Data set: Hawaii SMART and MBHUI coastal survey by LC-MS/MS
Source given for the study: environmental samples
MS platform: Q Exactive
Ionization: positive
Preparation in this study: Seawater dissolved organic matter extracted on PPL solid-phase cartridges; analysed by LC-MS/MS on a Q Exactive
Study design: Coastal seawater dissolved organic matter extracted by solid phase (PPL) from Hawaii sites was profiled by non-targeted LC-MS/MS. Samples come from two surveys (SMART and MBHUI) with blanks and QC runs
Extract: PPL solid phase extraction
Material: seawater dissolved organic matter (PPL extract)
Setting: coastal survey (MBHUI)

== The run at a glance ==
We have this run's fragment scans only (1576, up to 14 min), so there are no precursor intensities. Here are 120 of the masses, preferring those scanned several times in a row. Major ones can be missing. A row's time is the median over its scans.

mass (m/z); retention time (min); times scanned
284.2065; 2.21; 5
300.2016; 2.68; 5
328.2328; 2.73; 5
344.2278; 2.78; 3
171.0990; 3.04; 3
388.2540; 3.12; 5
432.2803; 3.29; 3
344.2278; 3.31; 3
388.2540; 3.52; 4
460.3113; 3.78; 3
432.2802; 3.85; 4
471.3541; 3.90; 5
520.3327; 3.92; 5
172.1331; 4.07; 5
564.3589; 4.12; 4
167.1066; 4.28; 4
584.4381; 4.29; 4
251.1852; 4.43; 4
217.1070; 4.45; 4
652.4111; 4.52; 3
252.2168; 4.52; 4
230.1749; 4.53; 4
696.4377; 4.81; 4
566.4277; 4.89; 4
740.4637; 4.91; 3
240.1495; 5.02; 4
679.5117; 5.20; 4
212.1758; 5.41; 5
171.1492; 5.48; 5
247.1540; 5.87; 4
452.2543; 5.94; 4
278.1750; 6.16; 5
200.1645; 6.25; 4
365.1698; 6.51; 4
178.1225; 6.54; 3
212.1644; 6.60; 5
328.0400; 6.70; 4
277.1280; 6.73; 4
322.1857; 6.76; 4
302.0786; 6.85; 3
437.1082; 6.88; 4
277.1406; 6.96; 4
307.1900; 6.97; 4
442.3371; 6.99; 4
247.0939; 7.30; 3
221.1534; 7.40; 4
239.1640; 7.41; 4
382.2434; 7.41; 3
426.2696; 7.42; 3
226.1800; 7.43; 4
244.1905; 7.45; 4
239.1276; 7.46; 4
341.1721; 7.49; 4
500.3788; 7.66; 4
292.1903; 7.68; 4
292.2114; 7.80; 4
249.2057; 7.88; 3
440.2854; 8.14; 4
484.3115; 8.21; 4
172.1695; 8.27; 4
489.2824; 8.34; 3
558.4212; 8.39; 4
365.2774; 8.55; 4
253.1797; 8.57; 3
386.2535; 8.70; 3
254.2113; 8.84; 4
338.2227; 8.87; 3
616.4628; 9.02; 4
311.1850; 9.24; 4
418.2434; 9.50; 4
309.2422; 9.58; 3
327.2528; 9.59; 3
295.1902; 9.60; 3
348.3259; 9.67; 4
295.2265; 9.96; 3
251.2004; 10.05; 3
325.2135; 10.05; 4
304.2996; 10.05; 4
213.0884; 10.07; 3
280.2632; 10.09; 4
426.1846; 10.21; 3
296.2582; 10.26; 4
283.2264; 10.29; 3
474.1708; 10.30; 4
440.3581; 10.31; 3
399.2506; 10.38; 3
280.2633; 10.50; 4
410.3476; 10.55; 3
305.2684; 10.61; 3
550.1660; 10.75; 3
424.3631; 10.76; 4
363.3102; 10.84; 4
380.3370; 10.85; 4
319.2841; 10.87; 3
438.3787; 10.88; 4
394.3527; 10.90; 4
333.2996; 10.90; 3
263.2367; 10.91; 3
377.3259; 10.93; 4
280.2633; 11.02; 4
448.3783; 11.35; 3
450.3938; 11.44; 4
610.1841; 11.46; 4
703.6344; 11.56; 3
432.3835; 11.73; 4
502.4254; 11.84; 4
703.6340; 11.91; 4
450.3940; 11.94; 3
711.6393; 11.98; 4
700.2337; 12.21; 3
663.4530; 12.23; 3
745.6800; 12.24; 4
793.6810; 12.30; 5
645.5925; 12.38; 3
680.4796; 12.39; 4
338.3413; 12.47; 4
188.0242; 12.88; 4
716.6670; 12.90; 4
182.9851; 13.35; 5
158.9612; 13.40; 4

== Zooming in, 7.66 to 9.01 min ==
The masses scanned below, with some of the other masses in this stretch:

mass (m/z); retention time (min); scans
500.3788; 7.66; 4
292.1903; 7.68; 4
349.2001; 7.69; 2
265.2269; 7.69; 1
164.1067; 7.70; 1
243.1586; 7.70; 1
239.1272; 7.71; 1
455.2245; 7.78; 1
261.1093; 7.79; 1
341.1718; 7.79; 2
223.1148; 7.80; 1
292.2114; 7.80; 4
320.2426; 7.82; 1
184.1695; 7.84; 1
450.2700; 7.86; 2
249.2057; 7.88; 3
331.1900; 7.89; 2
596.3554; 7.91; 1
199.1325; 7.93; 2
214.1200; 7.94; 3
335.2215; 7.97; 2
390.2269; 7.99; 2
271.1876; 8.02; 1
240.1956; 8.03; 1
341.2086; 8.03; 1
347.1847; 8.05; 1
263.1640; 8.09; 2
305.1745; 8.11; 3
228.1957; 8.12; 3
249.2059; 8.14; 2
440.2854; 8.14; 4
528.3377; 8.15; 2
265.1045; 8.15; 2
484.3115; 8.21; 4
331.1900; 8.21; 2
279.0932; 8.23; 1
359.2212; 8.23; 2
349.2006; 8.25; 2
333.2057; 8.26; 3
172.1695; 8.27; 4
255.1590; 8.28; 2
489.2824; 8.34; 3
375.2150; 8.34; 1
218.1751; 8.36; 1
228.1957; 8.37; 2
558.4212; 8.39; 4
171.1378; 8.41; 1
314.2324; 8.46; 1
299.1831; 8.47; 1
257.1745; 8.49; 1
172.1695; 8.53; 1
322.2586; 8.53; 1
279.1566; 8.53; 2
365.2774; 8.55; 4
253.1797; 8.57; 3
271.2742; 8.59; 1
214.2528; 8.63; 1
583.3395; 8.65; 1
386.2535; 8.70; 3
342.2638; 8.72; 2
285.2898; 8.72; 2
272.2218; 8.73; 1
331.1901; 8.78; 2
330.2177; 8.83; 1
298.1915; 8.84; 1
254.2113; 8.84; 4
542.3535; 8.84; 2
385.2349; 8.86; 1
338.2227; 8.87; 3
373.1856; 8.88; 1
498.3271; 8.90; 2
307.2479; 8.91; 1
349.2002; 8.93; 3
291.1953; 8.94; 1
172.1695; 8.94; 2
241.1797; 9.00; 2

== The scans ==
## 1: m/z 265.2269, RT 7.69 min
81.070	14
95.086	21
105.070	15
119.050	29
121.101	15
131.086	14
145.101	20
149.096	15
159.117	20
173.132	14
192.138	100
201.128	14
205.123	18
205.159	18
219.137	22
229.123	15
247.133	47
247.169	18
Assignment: Best ion formula, uncertain: C16H29N2O+. The call may need more than this one scan. Estimated probability 0.62.
Fragment ions:
205.159 = C14H21O+ (loss of C2H8N2)
192.138 = C12H18NO+ (loss of C4H11N)
173.132 = C13H17+
149.096 = C10H13O+
145.101 = C11H13+
131.086 = C10H11+
119.050 = C8H7O+
105.070 = C8H9+
95.086 = C7H11+
81.070 = C6H9+

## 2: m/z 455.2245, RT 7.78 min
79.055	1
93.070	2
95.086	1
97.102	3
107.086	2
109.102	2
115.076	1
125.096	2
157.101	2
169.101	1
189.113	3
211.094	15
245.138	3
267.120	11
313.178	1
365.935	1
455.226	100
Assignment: Best ion formula, uncertain: C21H36NaO9+.
Fragment ions:
455.226 = C21H36NaO9+ (precursor)
211.094 = C9H16NaO4+
189.113 = C9H17O4+
169.101 = C13H13+
157.101 = C12H13+
125.096 = C8H13O+
115.076 = C6H11O2+
109.102 = C8H13+
107.086 = C8H11+
97.102 = C7H13+
95.086 = C7H11+
93.070 = C7H9+
79.055 = C6H7+

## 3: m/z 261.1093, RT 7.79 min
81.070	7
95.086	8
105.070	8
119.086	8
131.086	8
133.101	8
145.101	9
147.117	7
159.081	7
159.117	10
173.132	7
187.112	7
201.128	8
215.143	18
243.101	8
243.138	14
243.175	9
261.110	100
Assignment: Ion C13H18NaO4+, likely [M+Na]+ of C13H18O4; structure open. Estimated probability 0.80.
Fragment ions:
261.110 = C13H18NaO4+ (precursor)
187.112 = C13H15O+
159.117 = C12H15+
159.081 = C11H11O+
147.117 = C11H15+
145.101 = C11H13+
133.101 = C10H13+
131.086 = C10H11+
119.086 = C9H11+
105.070 = C8H9+
95.086 = C7H11+
81.070 = C6H9+

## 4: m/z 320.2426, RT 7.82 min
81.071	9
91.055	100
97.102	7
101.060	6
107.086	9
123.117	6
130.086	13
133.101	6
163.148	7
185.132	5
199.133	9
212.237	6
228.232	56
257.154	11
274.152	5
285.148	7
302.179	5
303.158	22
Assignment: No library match. Formula: undetermined. Small ions: 163.148 C12H19+, 130.086 C6H12NO2+, 123.117 C9H15+, 107.086 C8H11+, 101.060 C5H9O2+, 97.102 C7H13+, 91.055 C7H7+. Possible markers: 91.055 (benzyl or tropylium).

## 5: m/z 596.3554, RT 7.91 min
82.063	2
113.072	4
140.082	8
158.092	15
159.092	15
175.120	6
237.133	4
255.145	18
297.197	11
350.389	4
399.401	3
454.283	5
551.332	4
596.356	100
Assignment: [M+H]+ of C31H45N7O5; a weak lead is kahalalide D, CC(C)CCCC1CC(=O)NC(Cc2c[nH]c3ccccc23)C(=O)N2CCCC2C(=O)NC(CCCN=C(N)N)C(=O)O1 or something close to it. Estimated probability 0.52.
Structure candidates for C31H45N7O5 [M+H]+, most likely first:
kahalalide D, CC(C)CCCC1CC(=O)NC(Cc2c[nH]c3ccccc23)C(=O)N2CCCC2C(=O)NC(CCCN=C(N)N)C(=O)O1: 0.52
something else: 0.48
Fragment ions:
596.356 = C31H46N7O5+ (precursor)
454.283 = C25H36N5O3+
297.197 = C19H25N2O+
255.145 = C11H19N4O3+
175.120 = C6H15N4O2+
159.092 = C10H11N2+
158.092 = C6H12N3O2+
140.082 = C6H10N3O+
113.072 = C5H9N2O+

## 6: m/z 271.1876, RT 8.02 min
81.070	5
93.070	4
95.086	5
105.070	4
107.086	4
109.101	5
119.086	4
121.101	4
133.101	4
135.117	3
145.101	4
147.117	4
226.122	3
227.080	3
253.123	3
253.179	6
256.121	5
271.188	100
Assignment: Ion C13H28NaO4+, likely [M+Na]+ of C13H28O4; structure open. This ion alone may not settle the call. Estimated probability 0.72.
Fragment ions:
271.188 = C13H28NaO4+ (precursor)
253.179 = C13H26NaO3+ (loss of H2O)
147.117 = C11H15+
135.117 = C10H15+
133.101 = C10H13+
119.086 = C9H11+
109.101 = C8H13+
107.086 = C8H11+
105.070 = C8H9+
95.086 = C7H11+
93.070 = C7H9+
81.070 = C6H9+

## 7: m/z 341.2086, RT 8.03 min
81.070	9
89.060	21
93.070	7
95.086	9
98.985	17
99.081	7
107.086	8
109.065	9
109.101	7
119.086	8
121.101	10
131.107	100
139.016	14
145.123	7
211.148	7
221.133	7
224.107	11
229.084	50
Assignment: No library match. Formula candidates: C15H34O6P+, score 0.36; C20H30NaO3+, score 0.14. Small ions: 145.123 C8H17O2+, 131.107 C7H15O2+, 119.086 C9H11+, 109.101 C8H13+, 109.065 C7H9O+, 107.086 C8H11+, 99.081 C6H11O+, 95.086 C7H11+, 93.070 C7H9+, 89.060 C4H9O2+, 81.070 C6H9+. Possible markers: 89.060 (polyethylene glycol unit).

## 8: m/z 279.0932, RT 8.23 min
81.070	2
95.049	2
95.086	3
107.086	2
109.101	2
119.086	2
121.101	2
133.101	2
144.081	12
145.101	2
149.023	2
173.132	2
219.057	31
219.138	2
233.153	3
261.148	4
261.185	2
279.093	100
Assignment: Best ion formula, uncertain: C18H16OP+.

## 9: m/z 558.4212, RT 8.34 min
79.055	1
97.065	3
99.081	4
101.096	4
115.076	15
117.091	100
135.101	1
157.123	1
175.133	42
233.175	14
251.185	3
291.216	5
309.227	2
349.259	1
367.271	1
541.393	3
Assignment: [M+NH4]+ of C27H56O10; best candidate, uncertain: PPG (9), CC(O)COC(C)COC(C)COC(C)COC(C)COC(C)COC(C)COC(C)COC(C)CO. Estimated probability 0.67. Class: Organooxygen compounds.
Structure candidates for C27H56O10 [M+NH4]+, most likely first:
PPG (9), CC(O)COC(C)COC(C)COC(C)COC(C)COC(C)COC(C)COC(C)COC(C)CO: 0.67
something else: 0.33
Fragment ions:
233.175 = C12H25O4+
175.133 = C9H19O3+
117.091 = C6H13O2+
115.076 = C6H11O2+
101.096 = C6H13O+

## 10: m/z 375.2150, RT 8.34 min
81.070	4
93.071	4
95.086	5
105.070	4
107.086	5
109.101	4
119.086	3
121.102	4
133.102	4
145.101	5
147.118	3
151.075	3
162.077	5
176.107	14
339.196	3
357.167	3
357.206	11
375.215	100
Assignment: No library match. Formula: undetermined. Precursor loses H2O to 357.206, 2 H2O to 339.196. Small ions: 162.077 C6H12NO4+, 147.118 C11H15+, 145.101 C11H13+, 133.102 C10H13+, 119.086 C9H11+, 109.101 C8H13+, 107.086 C8H11+, 105.070 C8H9+, 95.086 C7H11+, 93.071 C7H9+, 81.070 C6H9+.

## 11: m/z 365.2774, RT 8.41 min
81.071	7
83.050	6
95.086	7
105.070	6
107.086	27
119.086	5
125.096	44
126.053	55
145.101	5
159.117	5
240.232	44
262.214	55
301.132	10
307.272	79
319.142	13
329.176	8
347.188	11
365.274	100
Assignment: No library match. Formula: undetermined. Small ions: 159.117 C12H15+, 145.101 C11H13+, 125.096 C8H13O+, 119.086 C9H11+, 107.086 C8H11+, 105.070 C8H9+, 95.086 C7H11+, 83.050 C5H7O+.

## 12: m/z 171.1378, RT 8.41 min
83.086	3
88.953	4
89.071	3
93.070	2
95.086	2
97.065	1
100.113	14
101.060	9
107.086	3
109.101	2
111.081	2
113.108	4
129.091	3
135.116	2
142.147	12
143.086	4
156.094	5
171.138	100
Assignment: Ion C10H19O2+, likely [M+H]+ of C10H18O2; structure open.

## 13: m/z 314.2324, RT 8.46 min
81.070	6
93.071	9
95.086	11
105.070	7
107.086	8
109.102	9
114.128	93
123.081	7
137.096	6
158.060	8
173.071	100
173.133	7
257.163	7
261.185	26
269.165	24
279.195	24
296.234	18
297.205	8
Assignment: Best ion formula, uncertain: C17H32NO4+.

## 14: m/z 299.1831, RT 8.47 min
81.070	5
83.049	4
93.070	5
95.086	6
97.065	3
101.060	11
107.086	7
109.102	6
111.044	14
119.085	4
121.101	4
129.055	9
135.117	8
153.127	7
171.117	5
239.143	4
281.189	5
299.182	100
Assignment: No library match. Formula: undetermined. Small ions: 135.117 C10H15+, 109.102 C8H13+, 107.086 C8H11+, 101.060 C5H9O2+, 97.065 C6H9O+, 95.086 C7H11+, 93.070 C7H9+, 83.049 C5H7O+, 81.070 C6H9+.

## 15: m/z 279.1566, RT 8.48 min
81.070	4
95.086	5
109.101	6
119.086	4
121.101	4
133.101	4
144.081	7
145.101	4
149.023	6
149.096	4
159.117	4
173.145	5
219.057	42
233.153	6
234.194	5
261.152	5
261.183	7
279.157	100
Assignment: Best ion formula, uncertain: C14H24NaO4+.

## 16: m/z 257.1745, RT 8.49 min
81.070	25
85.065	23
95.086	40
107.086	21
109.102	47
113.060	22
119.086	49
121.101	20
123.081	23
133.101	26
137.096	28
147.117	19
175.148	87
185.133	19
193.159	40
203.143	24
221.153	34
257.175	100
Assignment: A weak lead: FA 14:2;O2, C14H24O4, [M+H]+. Estimated probability 0.65.
Fragment ions:
257.175 = C14H25O4+ (precursor)
221.153 = C14H21O2+ (loss of 2 H2O)
203.143 = C14H19O+ (loss of 3 H2O)
193.159 = C13H21O+ (loss of CH2O2 + H2O)
185.133 = C14H17+
175.148 = C13H19+
147.117 = C11H15+
137.096 = C9H13O+
133.101 = C10H13+
123.081 = C8H11O+
119.086 = C9H11+
113.060 = C6H9O2+
109.102 = C8H13+
107.086 = C8H11+
95.086 = C7H11+
85.065 = C5H9O+
81.070 = C6H9+

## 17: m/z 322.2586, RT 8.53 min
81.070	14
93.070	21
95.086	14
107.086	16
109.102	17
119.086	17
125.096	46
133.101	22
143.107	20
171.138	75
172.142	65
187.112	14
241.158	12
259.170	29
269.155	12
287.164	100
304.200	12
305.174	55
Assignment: Best ion formula, uncertain: C16H36NO5+. This scan alone may not settle the call.

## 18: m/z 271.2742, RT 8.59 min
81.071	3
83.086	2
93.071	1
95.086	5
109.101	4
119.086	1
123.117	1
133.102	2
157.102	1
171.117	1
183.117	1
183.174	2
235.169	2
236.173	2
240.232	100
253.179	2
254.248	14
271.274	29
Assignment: [M+H]+ of C16H34N2O; a weak lead is N-[3-(methylamino)propyl]dodecanamide, CCCCCCCCCCCC(=O)NCCCNC or something close to it. Estimated probability 0.66.
Fragment ions:
271.274 = C16H35N2O+ (precursor)
254.248 = C16H32NO+ (loss of NH3)
240.232 = C15H30NO+ (loss of CH5N)
95.086 = C7H11+

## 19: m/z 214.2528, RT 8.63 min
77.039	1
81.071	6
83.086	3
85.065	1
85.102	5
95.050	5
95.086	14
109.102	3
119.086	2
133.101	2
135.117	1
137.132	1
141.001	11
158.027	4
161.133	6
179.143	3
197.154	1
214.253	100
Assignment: Best ion formula, uncertain: C14H32N+. This scan alone may not settle the call.

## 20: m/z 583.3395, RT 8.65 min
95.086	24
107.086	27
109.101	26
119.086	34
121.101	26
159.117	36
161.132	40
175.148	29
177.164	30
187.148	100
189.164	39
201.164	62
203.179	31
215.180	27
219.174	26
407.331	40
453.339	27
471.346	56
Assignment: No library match. Formula: undetermined. Small ions: 159.117 C12H15+, 119.086 C9H11+, 109.101 C8H13+, 107.086 C8H11+, 95.086 C7H11+.

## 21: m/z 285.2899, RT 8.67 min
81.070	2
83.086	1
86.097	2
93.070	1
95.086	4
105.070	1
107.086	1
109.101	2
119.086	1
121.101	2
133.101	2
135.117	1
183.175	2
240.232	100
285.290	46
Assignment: Likely N-[3-(Dimethylamino)propyl]dodecanamide, CCCCCCCCCCCC(=O)NCCCN(C)C or a close isomer (C17H36N2O, [M+H]+). Estimated probability 0.76.
Fragment ions:
285.290 = C17H37N2O+ (precursor)
240.232 = C15H30NO+ (loss of C2H7N)

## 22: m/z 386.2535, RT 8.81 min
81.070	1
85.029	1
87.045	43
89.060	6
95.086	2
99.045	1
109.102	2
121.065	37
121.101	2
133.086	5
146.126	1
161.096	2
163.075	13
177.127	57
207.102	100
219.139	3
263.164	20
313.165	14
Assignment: Likely Cc1cc(CCC(=O)OCCOCCOCCO)cc(C(C)(C)C)c1O (C20H32O6, [M+NH4]+). Estimated probability 0.80.
Structure candidates for C20H32O6 [M+NH4]+, most likely first:
Cc1cc(CCC(=O)OCCOCCOCCO)cc(C(C)(C)C)c1O: 0.80
something else: 0.20
Fragment ions:
313.165 = C16H25O6+ (loss of C4H11N)
207.102 = C12H15O3+
177.127 = C12H17O+
163.075 = C10H11O2+
133.086 = C6H13O3+
121.065 = C8H9O+
89.060 = C4H9O2+
87.045 = C4H7O2+

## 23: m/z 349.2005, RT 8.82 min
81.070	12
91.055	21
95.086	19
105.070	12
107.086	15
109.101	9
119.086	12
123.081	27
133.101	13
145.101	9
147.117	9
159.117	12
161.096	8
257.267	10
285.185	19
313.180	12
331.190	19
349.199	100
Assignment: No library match. Formula: undetermined. Precursor loses 2 H2O to 313.180, CH2O2 + H2O to 285.185. Small ions: 161.096 C11H13O+, 159.117 C12H15+, 147.117 C11H15+, 145.101 C11H13+, 133.101 C10H13+, 123.081 C8H11O+, 119.086 C9H11+, 109.101 C8H13+, 107.086 C8H11+, 105.070 C8H9+, 95.086 C7H11+, 91.055 C7H7+, 81.070 C6H9+. Possible markers: 91.055 (benzyl or tropylium).

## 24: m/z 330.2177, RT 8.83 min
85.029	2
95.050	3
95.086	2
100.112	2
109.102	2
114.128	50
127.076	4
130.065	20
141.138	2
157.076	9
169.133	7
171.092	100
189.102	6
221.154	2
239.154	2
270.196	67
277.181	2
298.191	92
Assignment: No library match. Formula: undetermined. Small ions: 171.092 C11H11N2+, 157.076 C10H9N2+, 130.065 C9H8N+, 114.128 C7H16N+. Possible markers: 130.065 (indole methylene).

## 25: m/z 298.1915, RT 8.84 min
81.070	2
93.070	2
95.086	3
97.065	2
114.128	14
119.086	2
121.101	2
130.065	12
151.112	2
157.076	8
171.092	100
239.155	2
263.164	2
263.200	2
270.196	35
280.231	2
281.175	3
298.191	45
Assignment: Best ion formula, uncertain: C18H24N3O+. Estimated probability 0.61.
Fragment ions:
298.191 = C18H24N3O+ (precursor)
270.196 = C17H24N3+ (loss of CO)
171.092 = C11H11N2+
157.076 = C10H9N2+
130.065 = C9H8N+
114.128 = C7H16N+

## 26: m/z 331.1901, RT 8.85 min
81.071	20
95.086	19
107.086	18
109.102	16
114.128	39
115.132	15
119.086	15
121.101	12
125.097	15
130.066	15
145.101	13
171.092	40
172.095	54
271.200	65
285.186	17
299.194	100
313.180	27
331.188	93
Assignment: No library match. Formula: undetermined. Precursor loses H2O to 313.180, CH2O2 to 285.186. Small ions: 171.092 C11H11N2+, 145.101 C11H13+, 130.066 C9H8N+, 125.097 C8H13O+, 119.086 C9H11+, 114.128 C7H16N+, 109.102 C8H13+, 107.086 C8H11+, 95.086 C7H11+, 81.071 C6H9+.

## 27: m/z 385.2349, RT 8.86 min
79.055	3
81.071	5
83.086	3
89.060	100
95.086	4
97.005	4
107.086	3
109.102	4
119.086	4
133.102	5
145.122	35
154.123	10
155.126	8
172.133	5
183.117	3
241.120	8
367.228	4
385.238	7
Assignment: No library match. Formula: undetermined. Small ions: 154.123 C9H16NO+, 133.102 C10H13+, 89.060 C4H9O2+, 81.071 C6H9+. Possible markers: 89.060 (polyethylene glycol unit).

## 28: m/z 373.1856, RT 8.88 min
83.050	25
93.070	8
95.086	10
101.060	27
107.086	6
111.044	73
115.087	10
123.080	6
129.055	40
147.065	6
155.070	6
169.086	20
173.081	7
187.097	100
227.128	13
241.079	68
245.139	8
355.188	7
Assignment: Best ion formula, uncertain: C18H29O8+. This ion alone may not settle the call. Estimated probability 0.84.
Fragment ions:
245.139 = C12H21O5+
227.128 = C12H19O4+
187.097 = C9H15O4+
173.081 = C8H13O4+
169.086 = C9H13O3+
155.070 = C8H11O3+
147.065 = C6H11O4+
129.055 = C6H9O3+
123.080 = C8H11O+
111.044 = C6H7O2+
107.086 = C8H11+
101.060 = C5H9O2+
95.086 = C7H11+
93.070 = C7H9+
83.050 = C5H7O+

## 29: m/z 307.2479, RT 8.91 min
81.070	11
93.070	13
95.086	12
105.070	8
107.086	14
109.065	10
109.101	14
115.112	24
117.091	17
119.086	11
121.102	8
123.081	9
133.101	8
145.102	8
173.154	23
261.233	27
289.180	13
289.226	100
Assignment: The ion is C16H35O5+. This scan alone may not settle the call.

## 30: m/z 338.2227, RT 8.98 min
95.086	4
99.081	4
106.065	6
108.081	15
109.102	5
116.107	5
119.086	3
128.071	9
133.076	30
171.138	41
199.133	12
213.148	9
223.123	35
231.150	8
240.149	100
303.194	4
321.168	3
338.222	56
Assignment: Ion C21H28N3O+, likely [M+H]+ of C21H27N3O; structure open. Estimated probability 0.91. Class: Benzene and substituted derivatives. This scan alone may not settle the call.
Structure candidates for C21H27N3O [M+H]+, most likely first:
CCCCCC(=O)NC(=Nc1ccc(C)cc1)Nc1ccc(C)cc1 (in silico): 0.14
something else: 0.86
Fragment ions:
338.222 = C21H28N3O+ (precursor)
240.149 = C15H18N3+ (loss of C6H10O)
231.150 = C14H19N2O+
223.123 = C15H15N2+
133.076 = C8H9N2+
116.107 = C6H14NO+
109.102 = C8H13+
108.081 = C7H10N+
106.065 = C7H8N+
99.081 = C6H11O+

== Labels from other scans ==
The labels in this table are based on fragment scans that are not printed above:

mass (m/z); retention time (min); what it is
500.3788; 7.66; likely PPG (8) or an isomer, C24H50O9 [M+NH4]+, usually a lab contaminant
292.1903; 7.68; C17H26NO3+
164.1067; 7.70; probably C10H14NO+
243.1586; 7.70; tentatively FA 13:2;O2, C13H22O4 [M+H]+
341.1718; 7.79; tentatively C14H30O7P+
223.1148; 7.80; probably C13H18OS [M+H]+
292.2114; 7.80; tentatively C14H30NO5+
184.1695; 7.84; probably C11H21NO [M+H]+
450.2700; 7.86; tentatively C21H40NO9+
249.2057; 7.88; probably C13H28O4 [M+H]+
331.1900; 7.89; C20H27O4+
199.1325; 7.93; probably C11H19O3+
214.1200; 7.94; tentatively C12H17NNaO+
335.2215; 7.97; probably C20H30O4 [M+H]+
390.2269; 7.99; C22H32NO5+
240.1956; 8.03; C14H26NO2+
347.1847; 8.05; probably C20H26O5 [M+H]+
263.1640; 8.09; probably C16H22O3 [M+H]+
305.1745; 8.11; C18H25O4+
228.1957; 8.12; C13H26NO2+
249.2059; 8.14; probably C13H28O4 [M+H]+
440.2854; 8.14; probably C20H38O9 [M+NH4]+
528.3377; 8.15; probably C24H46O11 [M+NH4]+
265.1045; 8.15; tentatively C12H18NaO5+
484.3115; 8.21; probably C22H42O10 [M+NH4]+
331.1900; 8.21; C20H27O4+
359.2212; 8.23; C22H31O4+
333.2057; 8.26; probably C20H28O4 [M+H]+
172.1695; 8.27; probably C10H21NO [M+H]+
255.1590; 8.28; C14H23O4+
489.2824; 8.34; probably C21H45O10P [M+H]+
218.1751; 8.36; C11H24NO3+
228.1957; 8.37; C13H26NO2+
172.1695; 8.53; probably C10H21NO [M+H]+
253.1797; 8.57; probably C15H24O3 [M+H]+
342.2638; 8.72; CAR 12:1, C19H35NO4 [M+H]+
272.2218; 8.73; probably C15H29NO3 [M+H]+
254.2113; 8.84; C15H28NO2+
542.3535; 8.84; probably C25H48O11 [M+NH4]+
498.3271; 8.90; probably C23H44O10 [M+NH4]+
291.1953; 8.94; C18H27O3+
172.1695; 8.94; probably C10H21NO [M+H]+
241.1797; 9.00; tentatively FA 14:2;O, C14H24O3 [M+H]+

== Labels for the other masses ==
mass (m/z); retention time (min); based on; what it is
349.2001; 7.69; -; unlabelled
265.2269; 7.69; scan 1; tentatively C16H29N2O+
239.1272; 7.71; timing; probably [M+H]+ of the molecule that gives 261.1093 (C13H18O4)
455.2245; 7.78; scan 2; tentatively C21H36NaO9+
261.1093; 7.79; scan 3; probably C13H18O4 [M+Na]+
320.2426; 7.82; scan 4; unlabelled
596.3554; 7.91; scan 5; tentatively kahalalide D or an isomer, C31H45N7O5 [M+H]+
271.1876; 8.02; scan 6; probably C13H28O4 [M+Na]+
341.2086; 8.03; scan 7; unlabelled
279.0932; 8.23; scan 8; tentatively C18H16OP+
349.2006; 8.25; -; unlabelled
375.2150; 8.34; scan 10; unlabelled
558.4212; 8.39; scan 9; tentatively PPG (9), C27H56O10 [M+NH4]+, usually a lab contaminant
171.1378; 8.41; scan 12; probably C10H18O2 [M+H]+
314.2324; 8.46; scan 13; tentatively C17H32NO4+
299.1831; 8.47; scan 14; unlabelled
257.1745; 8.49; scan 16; tentatively FA 14:2;O2, C14H24O4 [M+H]+
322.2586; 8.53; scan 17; tentatively C16H36NO5+
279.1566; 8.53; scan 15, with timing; probably [M+Na]+ of the molecule that gives 257.1745 (tentatively FA 14:2;O2)
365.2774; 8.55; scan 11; unlabelled
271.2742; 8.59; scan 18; tentatively N-[3-(methylamino)propyl]dodecanamide or an isomer, C16H34N2O [M+H]+, usually a lab contaminant
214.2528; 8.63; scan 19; tentatively C14H32N+
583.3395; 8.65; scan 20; unlabelled
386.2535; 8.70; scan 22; likely Cc1cc(CCC(=O)OCCOCCOCCO)cc(C(C)(C)C)c1O, C20H32O6 [M+NH4]+, usually a lab contaminant
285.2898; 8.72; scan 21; likely N-[3-(Dimethylamino)propyl]dodecanamide or an isomer, C17H36N2O [M+H]+, usually a lab contaminant
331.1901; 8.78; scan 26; unlabelled
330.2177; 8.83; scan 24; unlabelled
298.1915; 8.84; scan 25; tentatively C18H24N3O+
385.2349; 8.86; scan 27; unlabelled
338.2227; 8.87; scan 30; probably C21H27N3O [M+H]+
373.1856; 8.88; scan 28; tentatively C18H29O8+
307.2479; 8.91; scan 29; probably C16H35O5+
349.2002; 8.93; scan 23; unlabelled

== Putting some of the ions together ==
- At 7.79 min, 2 masses probably come from one molecule, C13H18O4: 261.1093 [M+Na]+ and 239.1272 [M+H]+.
- At 8.49 min, 2 masses probably come from one molecule, tentatively FA 14:2;O2 (C14H24O4): 257.1745 [M+H]+ and 279.1566 [M+Na]+.